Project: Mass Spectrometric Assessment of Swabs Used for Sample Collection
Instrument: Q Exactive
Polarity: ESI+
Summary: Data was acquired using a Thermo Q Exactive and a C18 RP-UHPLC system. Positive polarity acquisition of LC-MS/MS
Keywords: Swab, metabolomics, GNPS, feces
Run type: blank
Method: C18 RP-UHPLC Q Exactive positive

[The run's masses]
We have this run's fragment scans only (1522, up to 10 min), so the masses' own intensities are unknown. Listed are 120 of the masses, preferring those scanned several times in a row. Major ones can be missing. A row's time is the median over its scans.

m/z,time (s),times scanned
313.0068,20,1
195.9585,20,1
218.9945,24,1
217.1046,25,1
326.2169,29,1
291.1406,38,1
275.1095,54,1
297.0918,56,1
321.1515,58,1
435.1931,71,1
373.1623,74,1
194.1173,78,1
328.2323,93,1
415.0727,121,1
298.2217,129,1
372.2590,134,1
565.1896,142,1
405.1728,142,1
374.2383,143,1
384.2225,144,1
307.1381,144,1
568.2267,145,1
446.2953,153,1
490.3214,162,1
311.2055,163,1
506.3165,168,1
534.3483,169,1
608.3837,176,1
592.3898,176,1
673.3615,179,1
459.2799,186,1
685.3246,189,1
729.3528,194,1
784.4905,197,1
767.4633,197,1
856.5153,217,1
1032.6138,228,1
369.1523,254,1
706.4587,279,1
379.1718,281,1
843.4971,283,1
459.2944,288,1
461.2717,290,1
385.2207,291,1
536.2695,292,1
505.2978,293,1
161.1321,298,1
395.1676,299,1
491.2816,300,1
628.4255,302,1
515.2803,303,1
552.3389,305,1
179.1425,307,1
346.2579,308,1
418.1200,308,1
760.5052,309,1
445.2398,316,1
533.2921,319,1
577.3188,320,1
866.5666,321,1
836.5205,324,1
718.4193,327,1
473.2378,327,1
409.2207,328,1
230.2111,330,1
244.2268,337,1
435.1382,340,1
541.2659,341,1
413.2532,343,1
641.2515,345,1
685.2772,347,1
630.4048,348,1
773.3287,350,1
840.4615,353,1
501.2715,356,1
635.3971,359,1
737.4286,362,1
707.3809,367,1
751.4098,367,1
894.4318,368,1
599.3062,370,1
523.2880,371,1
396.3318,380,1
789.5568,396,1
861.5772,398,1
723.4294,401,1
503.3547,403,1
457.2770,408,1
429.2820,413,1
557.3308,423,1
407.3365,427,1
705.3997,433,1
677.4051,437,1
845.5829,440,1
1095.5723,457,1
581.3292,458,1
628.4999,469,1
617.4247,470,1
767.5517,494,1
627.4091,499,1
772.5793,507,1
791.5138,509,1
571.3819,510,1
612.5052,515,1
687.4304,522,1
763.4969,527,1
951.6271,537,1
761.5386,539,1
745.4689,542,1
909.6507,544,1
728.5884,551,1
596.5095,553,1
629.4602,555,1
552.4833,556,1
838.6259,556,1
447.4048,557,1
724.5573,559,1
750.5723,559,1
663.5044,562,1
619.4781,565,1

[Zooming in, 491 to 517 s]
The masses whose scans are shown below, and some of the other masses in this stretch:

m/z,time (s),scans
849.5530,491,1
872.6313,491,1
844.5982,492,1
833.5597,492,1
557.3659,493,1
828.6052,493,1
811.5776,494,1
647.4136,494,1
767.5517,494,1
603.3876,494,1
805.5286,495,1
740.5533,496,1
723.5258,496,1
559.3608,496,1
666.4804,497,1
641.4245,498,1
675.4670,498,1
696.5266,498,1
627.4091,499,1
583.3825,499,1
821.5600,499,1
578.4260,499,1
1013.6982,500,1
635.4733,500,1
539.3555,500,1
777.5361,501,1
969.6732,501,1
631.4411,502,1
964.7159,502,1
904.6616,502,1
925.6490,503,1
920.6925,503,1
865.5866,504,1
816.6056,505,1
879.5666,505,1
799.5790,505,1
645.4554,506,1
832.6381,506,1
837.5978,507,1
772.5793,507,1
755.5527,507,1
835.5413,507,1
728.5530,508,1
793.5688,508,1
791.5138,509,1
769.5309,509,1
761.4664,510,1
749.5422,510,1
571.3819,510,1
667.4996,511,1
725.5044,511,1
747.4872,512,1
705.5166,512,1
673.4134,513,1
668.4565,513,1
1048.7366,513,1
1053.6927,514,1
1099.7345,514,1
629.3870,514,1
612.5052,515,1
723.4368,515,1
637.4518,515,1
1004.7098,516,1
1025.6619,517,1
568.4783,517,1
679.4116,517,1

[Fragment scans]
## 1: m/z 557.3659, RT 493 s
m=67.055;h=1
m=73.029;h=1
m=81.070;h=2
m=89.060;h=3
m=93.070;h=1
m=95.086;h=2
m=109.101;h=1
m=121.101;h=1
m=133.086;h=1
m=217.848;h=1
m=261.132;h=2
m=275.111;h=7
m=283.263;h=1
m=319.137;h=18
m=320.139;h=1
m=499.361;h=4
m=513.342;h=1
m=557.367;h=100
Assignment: Likely CCCCCCCCCCCCCCCC(=O)OCCOCCOCCOCCOCCOCC(=O)O or a close isomer (C28H54O9, [M+Na]+). Estimated probability 0.70.
Peaks:
m/z 67.055 C5H7+
m/z 81.070 C6H9+
m/z 89.060 C4H9O2+
m/z 93.070 C7H9+
m/z 95.086 C7H11+
m/z 109.101 C8H13+
m/z 121.101 C9H13+
m/z 261.132 C10H22NaO6+
m/z 275.111 C10H20NaO7+
m/z 319.137 C12H24NaO8+
m/z 557.367 C28H54NaO9+ precursor

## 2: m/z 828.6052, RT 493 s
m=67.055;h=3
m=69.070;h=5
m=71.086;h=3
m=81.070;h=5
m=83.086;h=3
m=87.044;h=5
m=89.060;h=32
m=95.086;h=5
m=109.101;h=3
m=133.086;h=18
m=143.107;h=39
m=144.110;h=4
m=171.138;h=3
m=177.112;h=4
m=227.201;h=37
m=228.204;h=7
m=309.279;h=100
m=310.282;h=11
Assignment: Tentatively CCCCCCCCC=CCCCCCCCC(=O)OCCOCCOCCOCCOCCOCCOCCOCCOCCOCCOCCOCCO or a related isomer (C42H82O14, [M+NH4]+). A better scan would help confirm this. Estimated probability 0.58.
Peaks:
m/z 69.070 C5H9+
m/z 81.070 C6H9+
m/z 87.044 C4H7O2+
m/z 89.060 C4H9O2+
m/z 95.086 C7H11+
m/z 143.107 C8H15O2+
m/z 227.201 C14H27O2+
m/z 309.279 C20H37O2+

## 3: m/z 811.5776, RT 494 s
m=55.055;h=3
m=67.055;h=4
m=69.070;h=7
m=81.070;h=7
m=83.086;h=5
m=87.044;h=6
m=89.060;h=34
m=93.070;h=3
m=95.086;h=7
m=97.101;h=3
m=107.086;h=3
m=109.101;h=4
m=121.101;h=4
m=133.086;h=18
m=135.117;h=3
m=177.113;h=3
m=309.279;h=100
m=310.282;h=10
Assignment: Elutes with scan 2, and the two masses fit one molecule, C42H82O14, as [M+NH4]+ there and [M+H]+ here. Tentatively CCCCCCCCC=CCCCCCCCC(=O)OCCOCCOCCOCCOCCOCCOCCOCCOCCOCCOCCOCCO or a related isomer (C42H82O14, [M+H]+). Estimated probability 0.62.
Peaks:
m/z 67.055 C5H7+
m/z 69.070 C5H9+
m/z 81.070 C6H9+
m/z 83.086 C6H11+
m/z 87.044 C4H7O2+
m/z 89.060 C4H9O2+
m/z 95.086 C7H11+
m/z 121.101 C9H13+
m/z 309.279 C20H37O2+

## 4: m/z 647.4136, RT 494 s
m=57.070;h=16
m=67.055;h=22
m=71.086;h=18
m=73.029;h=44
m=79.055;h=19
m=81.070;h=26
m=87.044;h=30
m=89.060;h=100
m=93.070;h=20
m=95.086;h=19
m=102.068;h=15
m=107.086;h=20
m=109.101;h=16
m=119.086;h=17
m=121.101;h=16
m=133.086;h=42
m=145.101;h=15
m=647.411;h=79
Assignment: Ranked ion formulas (unconfirmed): C37H59O9+, score 0.59. Assuming C37H59O9+: assigned product ions: 145.101 C11H13+, 121.101 C9H13+, 119.086 C9H11+, 109.101 C8H13+, 107.086 C8H11+, 95.086 C7H11+, 93.070 C7H9+, 87.044 C4H7O2+, 81.070 C6H9+, 79.055 C6H7+, 73.029 C3H5O2+, 71.086 C5H11+, 67.055 C5H7+, 57.070 C4H9+. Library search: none.

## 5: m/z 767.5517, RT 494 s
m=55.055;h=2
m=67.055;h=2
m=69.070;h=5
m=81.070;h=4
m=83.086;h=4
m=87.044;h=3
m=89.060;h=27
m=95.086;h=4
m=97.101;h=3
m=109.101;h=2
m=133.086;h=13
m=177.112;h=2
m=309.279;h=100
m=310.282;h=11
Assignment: Ion formula probably C40H79O13+. Estimated probability 0.57.
Peaks:
m/z 69.070 C5H9+
m/z 83.086 C6H11+
m/z 89.060 C4H9O2+
m/z 95.086 C7H11+
m/z 309.279 C20H37O2+
Chance of each structure for C40H78O13 [M+H]+:
14% CCCCCCCCC=CCCCCCCCC(=O)OCCOCCOCCOCCOCCOCCOCCOCCOCCOCCOCCO (in silico)
86% not listed

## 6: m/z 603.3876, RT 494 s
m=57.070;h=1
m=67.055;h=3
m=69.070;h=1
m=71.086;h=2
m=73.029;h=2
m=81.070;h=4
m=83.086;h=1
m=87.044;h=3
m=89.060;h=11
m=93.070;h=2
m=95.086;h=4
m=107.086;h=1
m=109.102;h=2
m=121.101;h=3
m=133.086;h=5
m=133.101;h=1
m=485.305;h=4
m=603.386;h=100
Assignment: Ion formula probably C33H56NaO8+. Estimated probability 0.65.
Peaks:
m/z 57.070 C4H9+
m/z 67.055 C5H7+
m/z 69.070 C5H9+
m/z 71.086 C5H11+
m/z 73.029 C3H5O2+
m/z 81.070 C6H9+
m/z 83.086 C6H11+
m/z 87.044 C4H7O2+
m/z 93.070 C7H9+
m/z 95.086 C7H11+
m/z 107.086 C8H11+
m/z 109.102 C8H13+
m/z 121.101 C9H13+
m/z 603.386 C33H56NaO8+ precursor

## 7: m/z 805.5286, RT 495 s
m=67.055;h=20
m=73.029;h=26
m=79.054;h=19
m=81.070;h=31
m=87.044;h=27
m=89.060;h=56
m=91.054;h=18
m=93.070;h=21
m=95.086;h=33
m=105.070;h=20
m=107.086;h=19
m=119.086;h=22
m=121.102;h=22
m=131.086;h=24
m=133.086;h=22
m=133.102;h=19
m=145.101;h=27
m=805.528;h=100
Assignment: Tentatively CCCCCCCCCCCC(=O)OCCOCCOCCOCCOCCOCCOCCOCCOCCOCCOCCOC(=O)CCCCC or a related isomer (C40H78O14, [M+Na]+). Another ion of the same compound would help confirm this. Estimated probability 0.51.
Peaks:
m/z 67.055 C5H7+
m/z 73.029 C3H5O2+
m/z 79.054 C6H7+
m/z 81.070 C6H9+
m/z 87.044 C4H7O2+
m/z 89.060 C4H9O2+
m/z 91.054 C7H7+
m/z 93.070 C7H9+
m/z 95.086 C7H11+
m/z 105.070 C8H9+
m/z 107.086 C8H11+
m/z 119.086 C9H11+
m/z 121.102 C9H13+
m/z 145.101 C11H13+
m/z 805.528 C40H78NaO14+ precursor

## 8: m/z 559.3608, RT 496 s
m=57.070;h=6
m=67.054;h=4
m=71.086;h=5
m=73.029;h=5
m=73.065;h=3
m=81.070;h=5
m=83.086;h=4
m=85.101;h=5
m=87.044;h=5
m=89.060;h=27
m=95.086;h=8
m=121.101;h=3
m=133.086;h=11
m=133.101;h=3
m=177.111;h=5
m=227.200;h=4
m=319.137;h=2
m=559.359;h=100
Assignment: Low-mass fragments fit 121.101 C9H13+, 95.086 C7H11+, 89.060 C4H9O2+, 87.044 C4H7O2+, 85.101 C6H13+, 83.086 C6H11+, 81.070 C6H9+, 73.065 C4H9O+, 73.029 C3H5O2+, 71.086 C5H11+, 67.054 C5H7+, 57.070 C4H9+. Often a marker: 89.060 (polyethylene glycol unit); isomers are possible. Formula: undetermined. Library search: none.

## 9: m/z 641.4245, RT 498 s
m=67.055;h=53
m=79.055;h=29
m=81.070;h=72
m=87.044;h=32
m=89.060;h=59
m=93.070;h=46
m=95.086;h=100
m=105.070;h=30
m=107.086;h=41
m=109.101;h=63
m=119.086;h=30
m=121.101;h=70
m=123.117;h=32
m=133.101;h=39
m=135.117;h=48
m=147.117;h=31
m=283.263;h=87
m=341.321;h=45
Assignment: Ranked ion formulas (unconfirmed): C35H61O10+, score 0.68. The first would be C35H60O10 as [M+H]+. Assuming C35H61O10+: assigned ions: 341.321 C25H41+, 283.263 C18H35O2+, 147.117 C11H15+, 135.117 C10H15+, 123.117 C9H15+, 121.101 C9H13+, 119.086 C9H11+, 109.101 C8H13+, 107.086 C8H11+, 105.070 C8H9+, 95.086 C7H11+, 93.070 C7H9+, 87.044 C4H7O2+, 81.070 C6H9+, 79.055 C6H7+, 67.055 C5H7+. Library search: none.

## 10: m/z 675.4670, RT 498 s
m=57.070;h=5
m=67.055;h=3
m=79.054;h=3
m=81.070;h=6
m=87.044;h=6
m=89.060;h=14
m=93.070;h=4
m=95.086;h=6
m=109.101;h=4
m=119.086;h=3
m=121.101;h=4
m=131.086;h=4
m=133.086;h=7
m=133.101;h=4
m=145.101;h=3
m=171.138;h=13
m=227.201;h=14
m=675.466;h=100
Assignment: Ion formula probably C34H68NaO11+. Another ion of the same compound would help confirm this. Estimated probability 0.61.
Peaks:
m/z 57.070 C4H9+
m/z 67.055 C5H7+
m/z 79.054 C6H7+
m/z 81.070 C6H9+
m/z 87.044 C4H7O2+
m/z 89.060 C4H9O2+
m/z 93.070 C7H9+
m/z 95.086 C7H11+
m/z 109.101 C8H13+
m/z 119.086 C9H11+
m/z 121.101 C9H13+
m/z 145.101 C11H13+
m/z 171.138 C10H19O2+
m/z 227.201 C14H27O2+
m/z 675.466 C34H68NaO11+ precursor

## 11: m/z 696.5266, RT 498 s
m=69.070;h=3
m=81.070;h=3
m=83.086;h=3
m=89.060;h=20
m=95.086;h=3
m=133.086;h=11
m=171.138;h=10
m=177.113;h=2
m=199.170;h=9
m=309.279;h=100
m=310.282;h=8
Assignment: Tentatively CCCCCCCCC=CCCCCCCCC(=O)OCCOCCOCCOCCOCCOCCOCCOCCOCCO or a related isomer (C36H70O11, [M+NH4]+). Estimated probability 0.65.
Peaks:
m/z 89.060 C4H9O2+
m/z 171.138 C10H19O2+
m/z 199.170 C12H23O2+
m/z 309.279 C20H37O2+

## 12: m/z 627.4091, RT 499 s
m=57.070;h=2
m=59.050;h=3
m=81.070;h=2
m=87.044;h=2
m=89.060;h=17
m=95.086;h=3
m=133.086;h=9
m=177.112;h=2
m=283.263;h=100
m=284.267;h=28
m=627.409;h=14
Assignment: Ion formula probably C32H60NaO10+. Estimated probability 0.59.
Peaks:
m/z 89.060 C4H9O2+
m/z 283.263 C18H35O2+
m/z 627.409 C32H60NaO10+ precursor
Chance of each structure for C32H60O10 [M+Na]+:
14% Tween 80, CCCCCCCCC=CCCCCCCCC(=O)OCCOCC(OCCO)C1OCC(OCCO)C1OCCO
3% CCCCCCCCC=CCCCCCCCC(=O)OCCOCCOCCOCCOCCOCCOCC(=O)O (in silico)
83% not listed

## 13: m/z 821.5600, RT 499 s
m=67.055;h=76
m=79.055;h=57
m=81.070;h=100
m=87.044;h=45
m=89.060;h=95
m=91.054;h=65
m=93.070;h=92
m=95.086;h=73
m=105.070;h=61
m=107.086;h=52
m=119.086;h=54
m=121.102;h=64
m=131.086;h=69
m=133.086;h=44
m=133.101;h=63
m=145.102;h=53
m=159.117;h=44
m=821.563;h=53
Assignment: Low-mass fragments fit 159.117 C12H15+, 145.102 C11H13+, 121.102 C9H13+, 119.086 C9H11+, 107.086 C8H11+, 105.070 C8H9+, 95.086 C7H11+, 93.070 C7H9+, 91.054 C7H7+, 89.060 C4H9O2+, 87.044 C4H7O2+, 81.070 C6H9+, 79.055 C6H7+, 67.055 C5H7+. Often a marker: 91.054 (benzyl or tropylium), 89.060 (polyethylene glycol unit); isomers are possible. Formula: undetermined. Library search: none.

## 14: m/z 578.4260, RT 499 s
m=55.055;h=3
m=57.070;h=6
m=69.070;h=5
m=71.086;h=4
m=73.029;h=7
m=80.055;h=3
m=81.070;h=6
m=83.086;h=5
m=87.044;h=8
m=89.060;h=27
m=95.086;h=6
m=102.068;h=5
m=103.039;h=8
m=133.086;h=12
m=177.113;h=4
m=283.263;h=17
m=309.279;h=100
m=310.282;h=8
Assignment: Ion formula probably C30H60NO9+. Estimated probability 0.56.
Peaks:
m/z 57.070 C4H9+
m/z 69.070 C5H9+
m/z 71.086 C5H11+
m/z 73.029 C3H5O2+
m/z 81.070 C6H9+
m/z 83.086 C6H11+
m/z 87.044 C4H7O2+
m/z 89.060 C4H9O2+
m/z 95.086 C7H11+
m/z 103.039 C4H7O3+
m/z 283.263 C18H35O2+
m/z 309.279 C20H37O2+
Chance of each structure for C30H56O9 [M+NH4]+:
12% CCCCCCCCC=CCCCCCCCC(=O)OCCOCCOCCOCCOCCOCC(=O)O (in silico)
88% not listed

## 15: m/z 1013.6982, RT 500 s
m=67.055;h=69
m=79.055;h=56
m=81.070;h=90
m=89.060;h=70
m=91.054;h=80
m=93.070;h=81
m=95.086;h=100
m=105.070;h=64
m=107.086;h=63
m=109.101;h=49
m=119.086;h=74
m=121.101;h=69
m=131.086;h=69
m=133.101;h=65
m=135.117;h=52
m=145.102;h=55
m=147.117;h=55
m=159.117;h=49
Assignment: Ion formula probably C50H102NaO18+. Another ion of the same compound would help confirm this. Estimated probability 0.70.
Peaks:
m/z 67.055 C5H7+
m/z 79.055 C6H7+
m/z 81.070 C6H9+
m/z 89.060 C4H9O2+
m/z 91.054 C7H7+
m/z 93.070 C7H9+
m/z 95.086 C7H11+
m/z 105.070 C8H9+
m/z 107.086 C8H11+
m/z 109.101 C8H13+
m/z 119.086 C9H11+
m/z 121.101 C9H13+
m/z 135.117 C10H15+
m/z 145.102 C11H13+
m/z 147.117 C11H15+
m/z 159.117 C12H15+

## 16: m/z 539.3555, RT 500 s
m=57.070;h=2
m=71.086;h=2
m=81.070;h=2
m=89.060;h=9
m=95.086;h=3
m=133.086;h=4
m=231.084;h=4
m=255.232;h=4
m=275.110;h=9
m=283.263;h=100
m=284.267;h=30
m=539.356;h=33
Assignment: C28H52NaO8+; most likely C28H52O8 as [M+Na]+. No structure assigned. Estimated probability 0.78.
Peaks:
m/z 275.110 C10H20NaO7+
m/z 283.263 C18H35O2+
m/z 539.356 C28H52NaO8+ precursor
Chance of each structure for C28H52O8 [M+Na]+:
19% CCCCCCCCC=CCCCCCCCC(=O)OCCOCCOCCOCCOCC(=O)O (in silico)
81% not listed

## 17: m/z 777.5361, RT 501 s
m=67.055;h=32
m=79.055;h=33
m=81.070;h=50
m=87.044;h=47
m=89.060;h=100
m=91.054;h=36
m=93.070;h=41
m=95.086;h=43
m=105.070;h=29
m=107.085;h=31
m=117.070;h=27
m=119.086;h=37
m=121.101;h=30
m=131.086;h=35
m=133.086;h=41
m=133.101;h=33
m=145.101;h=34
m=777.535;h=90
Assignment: Low-mass fragments fit 145.101 C11H13+, 121.101 C9H13+, 119.086 C9H11+, 117.070 C9H9+, 107.085 C8H11+, 105.070 C8H9+, 95.086 C7H11+, 93.070 C7H9+, 91.054 C7H7+, 89.060 C4H9O2+, 87.044 C4H7O2+, 81.070 C6H9+, 79.055 C6H7+, 67.055 C5H7+. Often a marker: 91.054 (benzyl or tropylium), 89.060 (polyethylene glycol unit); isomers are possible. Formula: undetermined. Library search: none.

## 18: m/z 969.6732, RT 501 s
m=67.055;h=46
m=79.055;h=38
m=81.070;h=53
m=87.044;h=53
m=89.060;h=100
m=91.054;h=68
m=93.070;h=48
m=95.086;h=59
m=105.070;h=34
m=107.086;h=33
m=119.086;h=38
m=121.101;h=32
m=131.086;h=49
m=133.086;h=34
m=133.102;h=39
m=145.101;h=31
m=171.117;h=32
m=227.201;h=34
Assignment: C48H98NaO17+; most likely C48H98O17 as [M+Na]+. No structure assigned. Another ion of the same compound would help confirm this. Estimated probability 0.77.
Peaks:
m/z 67.055 C5H7+
m/z 79.055 C6H7+
m/z 81.070 C6H9+
m/z 87.044 C4H7O2+
m/z 89.060 C4H9O2+
m/z 91.054 C7H7+
m/z 93.070 C7H9+
m/z 95.086 C7H11+
m/z 105.070 C8H9+
m/z 107.086 C8H11+
m/z 119.086 C9H11+
m/z 121.101 C9H13+
m/z 145.101 C11H13+
m/z 171.117 C13H15+
m/z 227.201 C14H27O2+

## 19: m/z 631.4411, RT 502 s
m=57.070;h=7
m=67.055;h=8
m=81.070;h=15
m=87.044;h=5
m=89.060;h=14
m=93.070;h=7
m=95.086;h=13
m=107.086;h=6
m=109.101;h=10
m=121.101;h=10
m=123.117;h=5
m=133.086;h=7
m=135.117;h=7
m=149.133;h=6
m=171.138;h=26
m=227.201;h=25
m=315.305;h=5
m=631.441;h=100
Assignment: Ranked ion formulas (unconfirmed): C34H63O10+, score 0.79. The first would be C34H62O10 as [M+H]+. Assuming C34H63O10+: assigned ions: 315.305 C23H39+, 227.201 C14H27O2+, 171.138 C10H19O2+, 149.133 C11H17+, 135.117 C10H15+, 123.117 C9H15+, 121.101 C9H13+, 109.101 C8H13+, 107.086 C8H11+, 95.086 C7H11+, 93.070 C7H9+, 87.044 C4H7O2+, 81.070 C6H9+, 67.055 C5H7+, 57.070 C4H9+. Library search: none.

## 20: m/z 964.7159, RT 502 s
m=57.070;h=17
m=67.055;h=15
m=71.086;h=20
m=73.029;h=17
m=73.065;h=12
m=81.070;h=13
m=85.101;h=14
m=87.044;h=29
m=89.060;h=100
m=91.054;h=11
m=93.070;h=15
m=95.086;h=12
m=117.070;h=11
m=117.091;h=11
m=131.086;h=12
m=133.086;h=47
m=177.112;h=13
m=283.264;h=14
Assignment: Appears at about the same time as scan 18, and together they fit one molecule, C48H98O17, as [M+Na]+ there and [M+NH4]+ here. That would make the ion C48H102NO17+.
Peaks:
m/z 57.070 C4H9+
m/z 67.055 C5H7+
m/z 71.086 C5H11+
m/z 73.029 C3H5O2+
m/z 73.065 C4H9O+
m/z 81.070 C6H9+
m/z 85.101 C6H13+
m/z 87.044 C4H7O2+
m/z 89.060 C4H9O2+
m/z 91.054 C7H7+
m/z 93.070 C7H9+
m/z 95.086 C7H11+
m/z 117.070 C9H9+
m/z 117.091 C6H13O2+
m/z 283.264 C18H35O2+

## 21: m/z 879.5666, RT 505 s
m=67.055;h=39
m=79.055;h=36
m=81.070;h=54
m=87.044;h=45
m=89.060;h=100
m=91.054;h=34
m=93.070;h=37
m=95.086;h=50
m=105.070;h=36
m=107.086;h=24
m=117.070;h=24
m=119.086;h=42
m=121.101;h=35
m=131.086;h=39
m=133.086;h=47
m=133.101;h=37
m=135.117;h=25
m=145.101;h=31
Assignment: Low-mass fragments fit 145.101 C11H13+, 135.117 C10H15+, 121.101 C9H13+, 119.086 C9H11+, 117.070 C9H9+, 107.086 C8H11+, 105.070 C8H9+, 95.086 C7H11+, 93.070 C7H9+, 91.054 C7H7+, 89.060 C4H9O2+, 87.044 C4H7O2+, 81.070 C6H9+, 79.055 C6H7+, 67.055 C5H7+. Often a marker: 91.054 (benzyl or tropylium), 89.060 (polyethylene glycol unit); isomers are possible. Formula: undetermined. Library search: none.

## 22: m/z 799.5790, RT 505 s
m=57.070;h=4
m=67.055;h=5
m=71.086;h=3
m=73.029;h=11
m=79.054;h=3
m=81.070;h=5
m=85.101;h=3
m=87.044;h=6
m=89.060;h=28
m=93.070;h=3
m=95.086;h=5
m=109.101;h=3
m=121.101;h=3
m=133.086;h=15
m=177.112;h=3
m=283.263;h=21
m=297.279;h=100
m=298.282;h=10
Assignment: Ion formula probably C41H83O14+. Another ion of the same compound would help confirm this. Estimated probability 0.52.
Peaks:
m/z 57.070 C4H9+
m/z 67.055 C5H7+
m/z 73.029 C3H5O2+
m/z 81.070 C6H9+
m/z 87.044 C4H7O2+
m/z 89.060 C4H9O2+
m/z 95.086 C7H11+
m/z 283.263 C18H35O2+
m/z 297.279 C19H37O2+

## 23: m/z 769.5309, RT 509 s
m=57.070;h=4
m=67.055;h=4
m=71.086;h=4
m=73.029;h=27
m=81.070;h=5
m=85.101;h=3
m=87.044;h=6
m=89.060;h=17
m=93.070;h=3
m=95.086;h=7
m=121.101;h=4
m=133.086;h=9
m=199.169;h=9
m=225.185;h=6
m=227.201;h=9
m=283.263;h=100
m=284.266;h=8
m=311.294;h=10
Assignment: Low-mass fragments fit 95.086 C7H11+, 89.060 C4H9O2+, 87.044 C4H7O2+, 81.070 C6H9+, 73.029 C3H5O2+. Often a marker: 89.060 (polyethylene glycol unit); isomers are possible. Formula: undetermined. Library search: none.

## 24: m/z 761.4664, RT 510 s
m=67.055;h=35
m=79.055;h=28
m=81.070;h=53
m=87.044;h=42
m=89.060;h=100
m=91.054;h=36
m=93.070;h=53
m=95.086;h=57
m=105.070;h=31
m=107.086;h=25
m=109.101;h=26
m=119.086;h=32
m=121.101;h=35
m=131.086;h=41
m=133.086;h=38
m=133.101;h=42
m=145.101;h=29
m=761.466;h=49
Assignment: Low-mass fragments fit 145.101 C11H13+, 121.101 C9H13+, 119.086 C9H11+, 109.101 C8H13+, 107.086 C8H11+, 105.070 C8H9+, 95.086 C7H11+, 93.070 C7H9+, 91.054 C7H7+, 89.060 C4H9O2+, 87.044 C4H7O2+, 81.070 C6H9+, 79.055 C6H7+, 67.055 C5H7+. Often a marker: 91.054 (benzyl or tropylium), 89.060 (polyethylene glycol unit); isomers are possible. Formula: undetermined. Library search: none.

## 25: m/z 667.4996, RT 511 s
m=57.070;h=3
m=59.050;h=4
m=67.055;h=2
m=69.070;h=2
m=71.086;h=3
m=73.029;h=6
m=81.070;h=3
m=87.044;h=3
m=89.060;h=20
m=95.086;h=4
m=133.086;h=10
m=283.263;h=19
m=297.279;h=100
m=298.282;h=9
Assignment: Low-mass fragments fit 89.060 C4H9O2+, 73.029 C3H5O2+. Often a marker: 89.060 (polyethylene glycol unit); isomers are possible. Ranked ion formulas (unconfirmed): C35H71O11+, score 0.31. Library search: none.

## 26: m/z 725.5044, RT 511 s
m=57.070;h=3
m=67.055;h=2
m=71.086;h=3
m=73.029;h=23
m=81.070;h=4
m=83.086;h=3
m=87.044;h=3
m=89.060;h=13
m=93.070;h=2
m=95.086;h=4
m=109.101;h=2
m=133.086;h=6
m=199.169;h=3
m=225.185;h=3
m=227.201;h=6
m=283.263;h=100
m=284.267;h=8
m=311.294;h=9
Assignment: Low-mass fragments fit 89.060 C4H9O2+, 73.029 C3H5O2+. Ranked ion formulas (unconfirmed): C37H73O13+, score 0.48. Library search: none.

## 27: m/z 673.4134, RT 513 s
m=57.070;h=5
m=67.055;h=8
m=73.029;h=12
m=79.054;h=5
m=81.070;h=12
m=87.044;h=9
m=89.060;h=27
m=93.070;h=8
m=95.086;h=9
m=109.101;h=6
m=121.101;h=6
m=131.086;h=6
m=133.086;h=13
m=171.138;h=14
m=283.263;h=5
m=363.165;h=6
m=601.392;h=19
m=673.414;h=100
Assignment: Low-mass fragments fit 171.138 C10H19O2+, 121.101 C9H13+, 109.101 C8H13+, 95.086 C7H11+, 93.070 C7H9+, 89.060 C4H9O2+, 87.044 C4H7O2+, 81.070 C6H9+, 79.054 C6H7+, 73.029 C3H5O2+, 67.055 C5H7+, 57.070 C4H9+. Often a marker: 89.060 (polyethylene glycol unit); isomers are possible. Formula: undetermined. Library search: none.

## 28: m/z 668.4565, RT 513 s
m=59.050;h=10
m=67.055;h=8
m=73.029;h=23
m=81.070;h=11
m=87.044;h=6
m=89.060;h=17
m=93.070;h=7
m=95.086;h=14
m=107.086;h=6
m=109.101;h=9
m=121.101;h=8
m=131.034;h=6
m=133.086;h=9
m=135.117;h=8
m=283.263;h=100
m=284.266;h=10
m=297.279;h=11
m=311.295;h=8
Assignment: Ranked ion formulas (unconfirmed): C33H66NO12+, score 0.67. The first would be C33H62O12 as [M+NH4]+. Assuming C33H66NO12+: assigned product ions: 311.295 C20H39O2+, 297.279 C19H37O2+, 283.263 C18H35O2+, 135.117 C10H15+, 131.034 C5H7O4+, 121.101 C9H13+, 109.101 C8H13+, 107.086 C8H11+, 95.086 C7H11+, 93.070 C7H9+, 89.060 C4H9O2+, 87.044 C4H7O2+, 81.070 C6H9+, 73.029 C3H5O2+, 67.055 C5H7+, 59.050 C3H7O+. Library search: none.

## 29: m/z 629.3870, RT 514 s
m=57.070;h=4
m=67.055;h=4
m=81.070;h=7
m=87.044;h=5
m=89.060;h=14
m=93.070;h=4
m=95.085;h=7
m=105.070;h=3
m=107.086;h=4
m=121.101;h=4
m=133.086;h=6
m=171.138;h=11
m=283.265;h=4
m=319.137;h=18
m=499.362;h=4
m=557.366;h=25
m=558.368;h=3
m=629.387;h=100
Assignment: Low-mass fragments fit 171.138 C10H19O2+, 121.101 C9H13+, 107.086 C8H11+, 105.070 C8H9+, 95.085 C7H11+, 93.070 C7H9+, 89.060 C4H9O2+, 87.044 C4H7O2+, 81.070 C6H9+, 67.055 C5H7+, 57.070 C4H9+. Often a marker: 89.060 (polyethylene glycol unit); isomers are possible. Formula: undetermined. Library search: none.

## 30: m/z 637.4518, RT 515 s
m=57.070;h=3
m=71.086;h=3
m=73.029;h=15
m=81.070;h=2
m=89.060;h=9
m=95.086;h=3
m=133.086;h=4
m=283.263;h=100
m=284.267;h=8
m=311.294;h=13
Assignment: Ion formula probably C33H65O11+. Another ion of the same compound would help confirm this. Estimated probability 0.52.
Peaks:
m/z 73.029 C3H5O2+
m/z 89.060 C4H9O2+
m/z 283.263 C18H35O2+
m/z 311.294 C20H39O2+

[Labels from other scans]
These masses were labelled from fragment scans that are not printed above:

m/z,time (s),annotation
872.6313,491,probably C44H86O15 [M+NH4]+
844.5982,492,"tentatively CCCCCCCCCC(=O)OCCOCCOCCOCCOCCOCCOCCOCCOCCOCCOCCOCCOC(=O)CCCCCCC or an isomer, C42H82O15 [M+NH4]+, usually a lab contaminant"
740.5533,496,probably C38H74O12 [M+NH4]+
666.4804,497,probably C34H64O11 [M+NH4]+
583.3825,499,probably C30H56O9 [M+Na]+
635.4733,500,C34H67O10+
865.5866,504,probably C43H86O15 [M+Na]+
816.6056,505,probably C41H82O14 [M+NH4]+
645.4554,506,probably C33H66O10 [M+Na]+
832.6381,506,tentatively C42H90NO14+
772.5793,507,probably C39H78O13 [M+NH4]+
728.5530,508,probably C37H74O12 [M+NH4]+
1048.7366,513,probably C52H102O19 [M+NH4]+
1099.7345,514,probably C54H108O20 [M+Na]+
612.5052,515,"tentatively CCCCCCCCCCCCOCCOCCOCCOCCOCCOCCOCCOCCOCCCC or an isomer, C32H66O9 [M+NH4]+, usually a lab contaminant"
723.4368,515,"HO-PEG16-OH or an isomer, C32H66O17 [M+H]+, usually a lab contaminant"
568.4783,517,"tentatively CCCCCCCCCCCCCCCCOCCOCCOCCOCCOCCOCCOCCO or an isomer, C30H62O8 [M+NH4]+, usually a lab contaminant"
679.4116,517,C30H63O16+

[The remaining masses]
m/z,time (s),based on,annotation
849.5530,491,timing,"probably [M+Na]+ of the molecule that gives 844.5982 (C42H82O15), usually a lab contaminant"
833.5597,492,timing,"probably [M+Na]+ of the molecule that gives 811.5776 (C42H82O14), usually a lab contaminant"
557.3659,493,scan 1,"likely CCCCCCCCCCCCCCCC(=O)OCCOCCOCCOCCOCCOCC(=O)O or an isomer, C28H54O9 [M+Na]+, usually a lab contaminant"
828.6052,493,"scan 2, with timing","probably [M+NH4]+ of the molecule that gives 811.5776 (C42H82O14), usually a lab contaminant"
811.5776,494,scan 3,"tentatively CCCCCCCCC=CCCCCCCCC(=O)OCCOCCOCCOCCOCCOCCOCCOCCOCCOCCOCCOCCO or an isomer, C42H82O14 [M+H]+, usually a lab contaminant"
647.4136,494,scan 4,not assigned
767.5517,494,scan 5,tentatively C40H79O13+
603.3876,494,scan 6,tentatively C33H56NaO8+
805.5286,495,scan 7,"tentatively CCCCCCCCCCCC(=O)OCCOCCOCCOCCOCCOCCOCCOCCOCCOCCOCCOC(=O)CCCCC or an isomer, C40H78O14 [M+Na]+, usually a lab contaminant"
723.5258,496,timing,probably [M+H]+ of the molecule that gives 740.5533 (C38H74O12)
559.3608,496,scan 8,not assigned
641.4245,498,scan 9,not assigned
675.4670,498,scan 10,tentatively C34H68NaO11+
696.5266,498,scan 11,"tentatively CCCCCCCCC=CCCCCCCCC(=O)OCCOCCOCCOCCOCCOCCOCCOCCOCCO or an isomer, C36H70O11 [M+NH4]+, usually a lab contaminant"
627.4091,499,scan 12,tentatively C32H60NaO10+
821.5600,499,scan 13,not assigned
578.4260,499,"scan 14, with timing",probably [M+NH4]+ of the molecule that gives 583.3825 (C30H56O9)
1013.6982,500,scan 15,"tentatively C50H102NaO18+, in a PEG-type series, so probably a contaminant"
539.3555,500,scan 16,probably C28H52O8 [M+Na]+
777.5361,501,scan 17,not assigned
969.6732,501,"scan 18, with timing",probably [M+Na]+ of the molecule that gives 964.7159 (C48H98O17)
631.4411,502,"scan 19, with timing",probably [M+H-H2O]+ of the molecule that gives 666.4804 (C34H64O11)
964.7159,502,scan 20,probably C48H98O17 [M+NH4]+
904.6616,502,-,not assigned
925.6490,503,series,"probably an ethoxylated polymer, in a series 44.026 Da apart in neutral mass"
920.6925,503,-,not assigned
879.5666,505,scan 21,not assigned
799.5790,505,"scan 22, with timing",probably [M+H]+ of the molecule that gives 816.6056 (C41H82O14)
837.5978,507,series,"probably an ethoxylated polymer, in a series 44.026 Da apart in neutral mass"
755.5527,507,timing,probably [M+H]+ of the molecule that gives 772.5793 (C39H78O13)
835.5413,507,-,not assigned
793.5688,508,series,"probably an ethoxylated polymer, in a series 44.026 Da apart in neutral mass"
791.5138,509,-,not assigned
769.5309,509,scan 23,not assigned
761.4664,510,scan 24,not assigned
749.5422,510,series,"probably an ethoxylated polymer, in a series 44.026 Da apart in neutral mass"
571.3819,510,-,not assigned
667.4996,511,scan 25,not assigned
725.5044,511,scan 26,not assigned
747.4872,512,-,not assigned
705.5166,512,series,"probably an ethoxylated polymer, in a series 44.026 Da apart in neutral mass"
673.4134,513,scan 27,not assigned
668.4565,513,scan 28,not assigned
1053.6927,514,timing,probably [M+Na]+ of the molecule that gives 1048.7366 (C52H102O19)
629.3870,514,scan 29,not assigned
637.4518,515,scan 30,tentatively C33H65O11+
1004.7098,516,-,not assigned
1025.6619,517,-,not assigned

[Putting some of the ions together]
- At 492 s, 2 masses probably come from one molecule, tentatively CCCCCCCCCC(=O)OCCOCCOCCOCCOCCOCCOCCOCCOCCOCCOCCOCCOC(=O)CCCCCCC or an isomer (C42H82O15), usually a lab contaminant: 844.5982 [M+NH4]+ and 849.5530 [M+Na]+.
- At 494 s, 3 masses probably come from one molecule, tentatively CCCCCCCCC=CCCCCCCCC(=O)OCCOCCOCCOCCOCCOCCOCCOCCOCCOCCOCCOCCO or an isomer (C42H82O14), usually a lab contaminant: 811.5776 [M+H]+, 833.5597 [M+Na]+ and 828.6052 [M+NH4]+.
- At 496 s, 2 masses probably come from one molecule, C38H74O12: 740.5533 [M+NH4]+ and 723.5258 [M+H]+.
- At 497 s, 2 masses probably come from one molecule, C34H64O11: 666.4804 [M+NH4]+ and 631.4411 [M+H-H2O]+.
- At 499 s, 2 masses probably come from one molecule, C30H56O9: 583.3825 [M+Na]+ and 578.4260 [M+NH4]+.
- At 502 s, 2 masses probably come from one molecule, C48H98O17: 964.7159 [M+NH4]+ and 969.6732 [M+Na]+.
- At 505 s, 2 masses probably come from one molecule, C41H82O14: 816.6056 [M+NH4]+ and 799.5790 [M+H]+.
- At 507 s, 2 masses probably come from one molecule, C39H78O13: 772.5793 [M+NH4]+ and 755.5527 [M+H]+.
- At 513 s, 2 masses probably come from one molecule, C52H102O19: 1048.7366 [M+NH4]+ and 1053.6927 [M+Na]+.